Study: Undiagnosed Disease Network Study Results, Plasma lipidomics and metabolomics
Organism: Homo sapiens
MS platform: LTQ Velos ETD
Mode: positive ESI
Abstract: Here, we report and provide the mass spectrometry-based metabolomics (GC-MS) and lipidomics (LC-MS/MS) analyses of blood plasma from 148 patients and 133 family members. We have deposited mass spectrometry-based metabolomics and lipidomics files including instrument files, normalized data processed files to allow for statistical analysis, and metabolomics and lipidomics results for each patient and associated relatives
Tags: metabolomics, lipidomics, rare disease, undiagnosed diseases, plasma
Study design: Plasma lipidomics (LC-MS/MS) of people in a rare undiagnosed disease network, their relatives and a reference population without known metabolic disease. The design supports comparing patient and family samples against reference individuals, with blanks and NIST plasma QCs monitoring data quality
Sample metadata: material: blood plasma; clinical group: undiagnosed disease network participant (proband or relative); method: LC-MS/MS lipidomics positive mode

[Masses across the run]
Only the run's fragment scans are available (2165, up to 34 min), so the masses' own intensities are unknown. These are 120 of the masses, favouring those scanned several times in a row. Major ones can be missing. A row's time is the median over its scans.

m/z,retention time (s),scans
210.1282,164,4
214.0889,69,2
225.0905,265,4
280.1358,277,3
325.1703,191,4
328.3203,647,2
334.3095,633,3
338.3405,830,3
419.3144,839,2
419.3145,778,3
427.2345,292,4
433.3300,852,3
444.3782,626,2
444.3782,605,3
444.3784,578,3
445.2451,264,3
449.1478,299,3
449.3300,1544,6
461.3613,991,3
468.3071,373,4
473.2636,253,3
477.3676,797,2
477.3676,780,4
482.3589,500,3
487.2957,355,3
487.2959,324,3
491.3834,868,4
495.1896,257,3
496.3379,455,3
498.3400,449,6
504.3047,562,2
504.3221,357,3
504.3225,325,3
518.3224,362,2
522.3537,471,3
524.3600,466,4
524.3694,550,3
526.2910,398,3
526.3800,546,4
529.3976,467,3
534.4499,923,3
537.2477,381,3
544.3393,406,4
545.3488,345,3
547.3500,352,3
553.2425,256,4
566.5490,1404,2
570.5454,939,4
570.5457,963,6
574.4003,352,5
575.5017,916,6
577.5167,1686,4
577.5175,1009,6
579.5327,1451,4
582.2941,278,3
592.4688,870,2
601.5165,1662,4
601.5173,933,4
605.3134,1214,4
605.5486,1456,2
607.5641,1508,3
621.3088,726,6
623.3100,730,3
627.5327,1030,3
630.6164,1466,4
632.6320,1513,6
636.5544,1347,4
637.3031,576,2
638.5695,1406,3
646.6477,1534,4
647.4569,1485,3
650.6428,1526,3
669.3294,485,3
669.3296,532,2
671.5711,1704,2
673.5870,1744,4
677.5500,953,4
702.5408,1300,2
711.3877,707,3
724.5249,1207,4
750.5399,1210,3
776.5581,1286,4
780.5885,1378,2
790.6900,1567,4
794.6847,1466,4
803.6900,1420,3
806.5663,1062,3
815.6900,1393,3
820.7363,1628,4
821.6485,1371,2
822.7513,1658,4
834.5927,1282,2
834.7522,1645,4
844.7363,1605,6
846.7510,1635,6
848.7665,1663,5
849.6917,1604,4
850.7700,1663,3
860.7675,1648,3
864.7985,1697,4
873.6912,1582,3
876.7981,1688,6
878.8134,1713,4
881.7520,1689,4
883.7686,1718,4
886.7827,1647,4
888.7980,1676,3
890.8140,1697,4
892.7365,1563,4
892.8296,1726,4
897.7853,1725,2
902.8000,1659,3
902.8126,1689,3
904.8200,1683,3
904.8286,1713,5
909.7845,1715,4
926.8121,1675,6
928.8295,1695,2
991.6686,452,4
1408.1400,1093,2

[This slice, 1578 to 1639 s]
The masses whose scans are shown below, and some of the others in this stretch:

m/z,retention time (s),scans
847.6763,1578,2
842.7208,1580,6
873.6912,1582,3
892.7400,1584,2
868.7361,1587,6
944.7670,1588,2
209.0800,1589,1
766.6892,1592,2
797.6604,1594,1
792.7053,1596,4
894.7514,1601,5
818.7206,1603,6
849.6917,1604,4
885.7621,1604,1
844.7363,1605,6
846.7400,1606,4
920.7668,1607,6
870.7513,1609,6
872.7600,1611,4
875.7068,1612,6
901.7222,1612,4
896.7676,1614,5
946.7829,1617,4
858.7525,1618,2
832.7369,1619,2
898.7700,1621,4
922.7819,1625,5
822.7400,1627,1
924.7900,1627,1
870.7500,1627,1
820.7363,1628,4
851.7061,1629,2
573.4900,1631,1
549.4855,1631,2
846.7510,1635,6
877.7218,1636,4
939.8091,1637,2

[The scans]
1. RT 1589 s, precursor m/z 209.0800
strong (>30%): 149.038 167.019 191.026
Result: Ion formula C11H13O4+; adduct and structure open. This scan alone may not settle the call. Some main peaks are unassigned, so the spectrum may be mixed.

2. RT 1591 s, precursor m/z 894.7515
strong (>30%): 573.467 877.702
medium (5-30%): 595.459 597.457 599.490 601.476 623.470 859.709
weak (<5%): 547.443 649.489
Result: Best ion formula, uncertain: C57H100NO6+. Some main peaks are unassigned, so the spectrum may be mixed.

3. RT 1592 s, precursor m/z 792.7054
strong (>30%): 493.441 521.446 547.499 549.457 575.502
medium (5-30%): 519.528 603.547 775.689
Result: Ion formula C49H94NO6+; adduct and structure open.

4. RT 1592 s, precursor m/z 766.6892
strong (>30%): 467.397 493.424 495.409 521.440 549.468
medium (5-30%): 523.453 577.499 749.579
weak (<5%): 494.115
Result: Ion formula C47H92NO6+; adduct and structure open. This scan alone may not settle the call.

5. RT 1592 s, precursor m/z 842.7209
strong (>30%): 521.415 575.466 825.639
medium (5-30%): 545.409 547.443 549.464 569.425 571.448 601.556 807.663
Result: Best ion formula, uncertain: C53H96NO6+. Some main peaks are unassigned, so the spectrum may be mixed.

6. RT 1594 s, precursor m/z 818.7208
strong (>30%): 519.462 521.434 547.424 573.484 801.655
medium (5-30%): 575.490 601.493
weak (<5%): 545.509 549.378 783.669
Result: Best ion formula, uncertain: C51H96NO6+. Likely class: Glycerolipids.
Peak formulas, by exact mass: 519.462 C30H63O6+; 547.424 C33H57NO5+•; 573.484 C37H65O4+; 575.490 C36H65NO4+•

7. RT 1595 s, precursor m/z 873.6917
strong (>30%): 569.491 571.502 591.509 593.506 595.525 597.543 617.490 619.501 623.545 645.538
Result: Likely formula C55H94O6 ([M+Na]+, ion C55H94NaO6+). Likely class: Glycerolipids. This scan alone may not settle the call.
Peak formulas, by exact mass: 569.491 C38H65O3+; 591.509 C39H68NaO2+; 595.525 C35H72NaO5+; 597.543 C37H73O5+

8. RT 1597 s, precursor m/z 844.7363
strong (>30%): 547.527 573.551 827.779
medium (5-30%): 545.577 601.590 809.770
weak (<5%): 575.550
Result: Ion formula C53H98NO6+; adduct and structure open. This scan alone may not settle the call.

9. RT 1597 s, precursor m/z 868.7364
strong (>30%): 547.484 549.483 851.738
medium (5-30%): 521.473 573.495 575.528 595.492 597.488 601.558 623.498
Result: Ion formula C55H98NO6+; adduct and structure open.

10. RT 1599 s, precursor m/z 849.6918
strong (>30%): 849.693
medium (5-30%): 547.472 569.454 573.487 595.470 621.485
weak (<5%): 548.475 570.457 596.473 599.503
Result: Best ion formula, uncertain: C53H94NaO6+.
Peak formulas, by exact mass: 547.472 C35H63O4+; 573.487 C37H65O4+; 599.503 C39H67O4+; 621.485 C39H66NaO4+; 849.693 C53H94NaO6+ (precursor)

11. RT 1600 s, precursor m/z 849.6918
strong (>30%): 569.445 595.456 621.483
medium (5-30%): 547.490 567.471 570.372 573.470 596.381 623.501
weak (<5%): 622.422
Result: Ion formula C53H94NaO6+; adduct and structure open. This ion alone may not settle the call.

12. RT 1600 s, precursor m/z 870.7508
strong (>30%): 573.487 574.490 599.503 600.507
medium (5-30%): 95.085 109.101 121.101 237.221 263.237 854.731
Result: Lipid: TG 52:5 (C55H96O6, [M+NH4]+). Sum composition; the individual chains are not resolved.
Peak formulas, by exact mass: 95.085 C7H11+; 109.101 C8H13+; 121.101 C9H13+; 237.221 C16H29O+; 263.237 C18H31O+; 573.487 C37H65O4+; 599.503 C39H67O4+; 854.731 C55H98O6+•

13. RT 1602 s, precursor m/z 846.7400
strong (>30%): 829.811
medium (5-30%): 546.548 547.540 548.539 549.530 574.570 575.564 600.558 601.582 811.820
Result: Best ion formula, uncertain: C53H98NO6+. What was isolated is the M+2 isotope of that ion.

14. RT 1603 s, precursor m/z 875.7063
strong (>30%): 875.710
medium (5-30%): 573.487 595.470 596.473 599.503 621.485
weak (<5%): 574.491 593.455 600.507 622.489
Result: Elutes with scan 12, and together they fit one molecule, C55H96O6, as [M+NH4]+ there and [M+Na]+ here. So this ion is probably C55H96NaO6+.
Peak formulas, by exact mass: 573.487 C37H65O4+; 599.503 C39H67O4+; 875.710 C55H96NaO6+ (precursor)

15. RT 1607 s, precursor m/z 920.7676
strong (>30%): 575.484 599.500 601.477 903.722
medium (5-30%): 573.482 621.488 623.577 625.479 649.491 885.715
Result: Ion formula C59H102NO6+; adduct and structure open.

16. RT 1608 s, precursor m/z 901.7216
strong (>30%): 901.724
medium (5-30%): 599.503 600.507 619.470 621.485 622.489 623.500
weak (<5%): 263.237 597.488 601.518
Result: Best ion formula, uncertain: C57H98NaO6+.
Peak formulas, by exact mass: 263.237 C18H31O+; 597.488 C39H65O4+; 599.503 C39H67O4+; 601.518 C39H69O4+; 901.724 C57H98NaO6+ (precursor)

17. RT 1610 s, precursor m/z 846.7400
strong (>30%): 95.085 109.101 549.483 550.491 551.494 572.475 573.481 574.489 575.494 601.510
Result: Best ion formula, uncertain: C53H98NO6+. What was isolated is the M+2 isotope of that ion.

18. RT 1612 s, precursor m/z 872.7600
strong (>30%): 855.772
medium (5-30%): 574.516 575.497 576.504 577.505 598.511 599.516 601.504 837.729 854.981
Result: Best ion formula, uncertain: C55H100NO6+. What was isolated is the M+2 isotope of that ion.

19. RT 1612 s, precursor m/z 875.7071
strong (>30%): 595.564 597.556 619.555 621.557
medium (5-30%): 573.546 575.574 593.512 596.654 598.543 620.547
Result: Appears at about the same time as scan 12, and together they fit one molecule, C55H96O6, as [M+NH4]+ there and [M+Na]+ here. So this ion is probably C55H96NaO6+.
Peak formulas, by exact mass: 573.546 C35H73O5+; 595.564 C38H75O4+; 597.556 C39H74NaO2+; 620.547 C41H73NaO2+•

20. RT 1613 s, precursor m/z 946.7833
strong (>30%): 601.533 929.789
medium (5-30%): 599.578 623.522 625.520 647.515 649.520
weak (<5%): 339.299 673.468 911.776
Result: Best ion formula, uncertain: C61H104NO6+.
Peak formulas, by exact mass: 601.533 C43H69O+; 623.522 C38H71O6+; 625.520 C44H67NO+•; 649.520 C43H69O4+

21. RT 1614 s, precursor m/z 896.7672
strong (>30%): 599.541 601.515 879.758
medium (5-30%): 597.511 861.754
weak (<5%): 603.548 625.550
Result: Ion formula C57H102NO6+; adduct and structure open. Some main peaks are unassigned, so the spectrum may be mixed.

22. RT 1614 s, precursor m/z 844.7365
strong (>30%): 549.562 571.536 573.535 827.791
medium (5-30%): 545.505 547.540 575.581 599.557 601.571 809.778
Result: Best ion formula, uncertain: C53H98NO6+.

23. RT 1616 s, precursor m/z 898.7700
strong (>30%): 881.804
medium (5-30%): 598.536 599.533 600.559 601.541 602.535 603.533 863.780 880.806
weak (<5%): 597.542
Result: Best ion formula, uncertain: C57H102NO6+. What was isolated is the M+2 isotope of that ion.

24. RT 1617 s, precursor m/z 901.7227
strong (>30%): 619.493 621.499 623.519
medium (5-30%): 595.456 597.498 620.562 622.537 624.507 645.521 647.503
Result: Ion formula C57H98NaO6+; adduct and structure open. Likely class: Glycerolipids. This scan alone may not settle the call.
Peak formulas, by exact mass: 597.498 C41H66NaO+; 619.493 C38H67O6+; 623.519 C36H72NaO6+; 624.507 C39H69NaO4+•; 647.503 C43H67O4+

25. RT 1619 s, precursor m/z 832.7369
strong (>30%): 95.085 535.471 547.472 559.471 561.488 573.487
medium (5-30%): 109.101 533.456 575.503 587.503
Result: triacylglycerol; TG 49:3; C52H94O6; [M+NH4]+.
Peak formulas, by exact mass: 95.085 C7H11+; 109.101 C8H13+; 533.456 C34H61O4+; 535.471 C34H63O4+; 547.472 C35H63O4+; 559.471 C36H63O4+; 561.488 C36H65O4+; 573.487 C37H65O4+; 575.503 C37H67O4+; 587.503 C38H67O4+

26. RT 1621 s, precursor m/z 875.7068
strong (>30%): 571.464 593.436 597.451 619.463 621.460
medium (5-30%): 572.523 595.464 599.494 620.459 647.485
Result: This mass peaks at the same time as that of scan 12, and the two masses fit one molecule, C55H96O6, as [M+NH4]+ there and [M+Na]+ here. The ion is then C55H96NaO6+.

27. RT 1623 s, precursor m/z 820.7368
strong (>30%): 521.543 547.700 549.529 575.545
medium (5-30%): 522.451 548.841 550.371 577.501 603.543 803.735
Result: Best ion formula, uncertain: C51H98NO6+.

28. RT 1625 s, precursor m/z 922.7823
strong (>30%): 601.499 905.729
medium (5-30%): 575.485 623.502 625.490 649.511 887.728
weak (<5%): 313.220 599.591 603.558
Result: Ion formula C59H104NO6+; adduct and structure open. This scan alone may not settle the call. Some main peaks are unassigned, so the spectrum may be mixed.

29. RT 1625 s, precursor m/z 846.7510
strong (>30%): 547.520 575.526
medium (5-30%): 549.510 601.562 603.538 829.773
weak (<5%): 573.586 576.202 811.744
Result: Best ion formula, uncertain: C53H100NO6+. This scan alone may not settle the call.

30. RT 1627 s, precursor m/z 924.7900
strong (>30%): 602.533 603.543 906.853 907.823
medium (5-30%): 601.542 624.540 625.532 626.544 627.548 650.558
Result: Best ion formula, uncertain: C59H104NO6+. What was isolated is the M+2 isotope of that ion.

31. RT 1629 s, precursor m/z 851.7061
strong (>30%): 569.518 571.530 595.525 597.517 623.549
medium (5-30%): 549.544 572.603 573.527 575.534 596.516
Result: Ion formula C53H96NaO6+; adduct and structure open. This scan alone may not settle the call.

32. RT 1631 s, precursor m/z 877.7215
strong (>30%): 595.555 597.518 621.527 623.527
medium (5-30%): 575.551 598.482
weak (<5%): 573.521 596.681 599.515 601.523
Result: Ion formula C55H98NaO6+; adduct and structure open. This scan alone may not settle the call.

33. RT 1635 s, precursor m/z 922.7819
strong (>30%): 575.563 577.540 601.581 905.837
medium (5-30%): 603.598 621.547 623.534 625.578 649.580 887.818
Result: Best ion formula, uncertain: C59H104NO6+. Likely class: Glycerolipids.
Peak formulas, by exact mass: 625.578 C42H75NO2+•; 649.580 C44H75NO2+•

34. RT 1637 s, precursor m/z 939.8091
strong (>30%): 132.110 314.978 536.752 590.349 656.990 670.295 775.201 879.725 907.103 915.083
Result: Best ion formula, uncertain: C59H107N2O6+. This ion alone may not settle the call.

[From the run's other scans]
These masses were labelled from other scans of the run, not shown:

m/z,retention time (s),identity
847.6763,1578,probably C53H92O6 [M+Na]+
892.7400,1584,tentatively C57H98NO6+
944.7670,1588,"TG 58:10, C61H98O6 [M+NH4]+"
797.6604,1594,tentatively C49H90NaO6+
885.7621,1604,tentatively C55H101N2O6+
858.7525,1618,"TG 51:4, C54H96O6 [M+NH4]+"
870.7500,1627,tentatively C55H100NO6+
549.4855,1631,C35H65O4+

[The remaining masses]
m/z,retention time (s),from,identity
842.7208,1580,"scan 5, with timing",probably [M+NH4]+ of the molecule that gives 847.6763 (C53H92O6)
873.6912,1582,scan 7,probably C55H94O6 [M+Na]+
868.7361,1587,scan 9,probably C55H98NO6+
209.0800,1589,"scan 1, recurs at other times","probably C11H13O4+ (the spectrum may be mixed) (perhaps background, or a peak's tail)"
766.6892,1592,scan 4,probably C47H92NO6+
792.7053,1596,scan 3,probably C49H94NO6+
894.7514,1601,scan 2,tentatively C57H100NO6+ (the spectrum may be mixed)
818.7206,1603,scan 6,tentatively C51H96NO6+
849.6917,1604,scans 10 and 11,tentatively C53H94NaO6+
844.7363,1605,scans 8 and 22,probably C53H98NO6+
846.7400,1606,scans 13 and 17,perhaps an isotope peak of C53H98NO6+
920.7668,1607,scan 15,probably C59H102NO6+
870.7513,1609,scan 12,"TG 52:5, C55H96O6 [M+NH4]+"
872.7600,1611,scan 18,perhaps an isotope peak of C55H100NO6+
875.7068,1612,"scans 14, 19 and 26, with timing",probably [M+Na]+ of the molecule that gives 870.7513 (TG 52:5)
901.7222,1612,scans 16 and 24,tentatively C57H98NaO6+
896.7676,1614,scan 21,probably C57H102NO6+ (the spectrum may be mixed)
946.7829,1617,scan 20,tentatively C61H104NO6+
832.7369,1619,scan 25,"TG 49:3, C52H94O6 [M+NH4]+"
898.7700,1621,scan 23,perhaps an isotope peak of C57H102NO6+
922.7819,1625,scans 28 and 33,probably C59H104NO6+ (the spectrum may be mixed)
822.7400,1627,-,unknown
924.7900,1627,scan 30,perhaps an isotope peak of C59H104NO6+
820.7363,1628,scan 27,tentatively C51H98NO6+
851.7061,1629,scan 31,probably C53H96NaO6+
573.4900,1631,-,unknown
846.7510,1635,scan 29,tentatively C53H100NO6+
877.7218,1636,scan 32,probably C55H98NaO6+
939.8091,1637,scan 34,tentatively C59H107N2O6+

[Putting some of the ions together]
- At 1578 s, 2 masses probably come from one molecule, C53H92O6: 847.6763 [M+Na]+ and 842.7208 [M+NH4]+.
- At 1609 s, 2 masses probably come from one molecule, TG 52:5 (C55H96O6): 870.7513 [M+NH4]+ and 875.7068 [M+Na]+.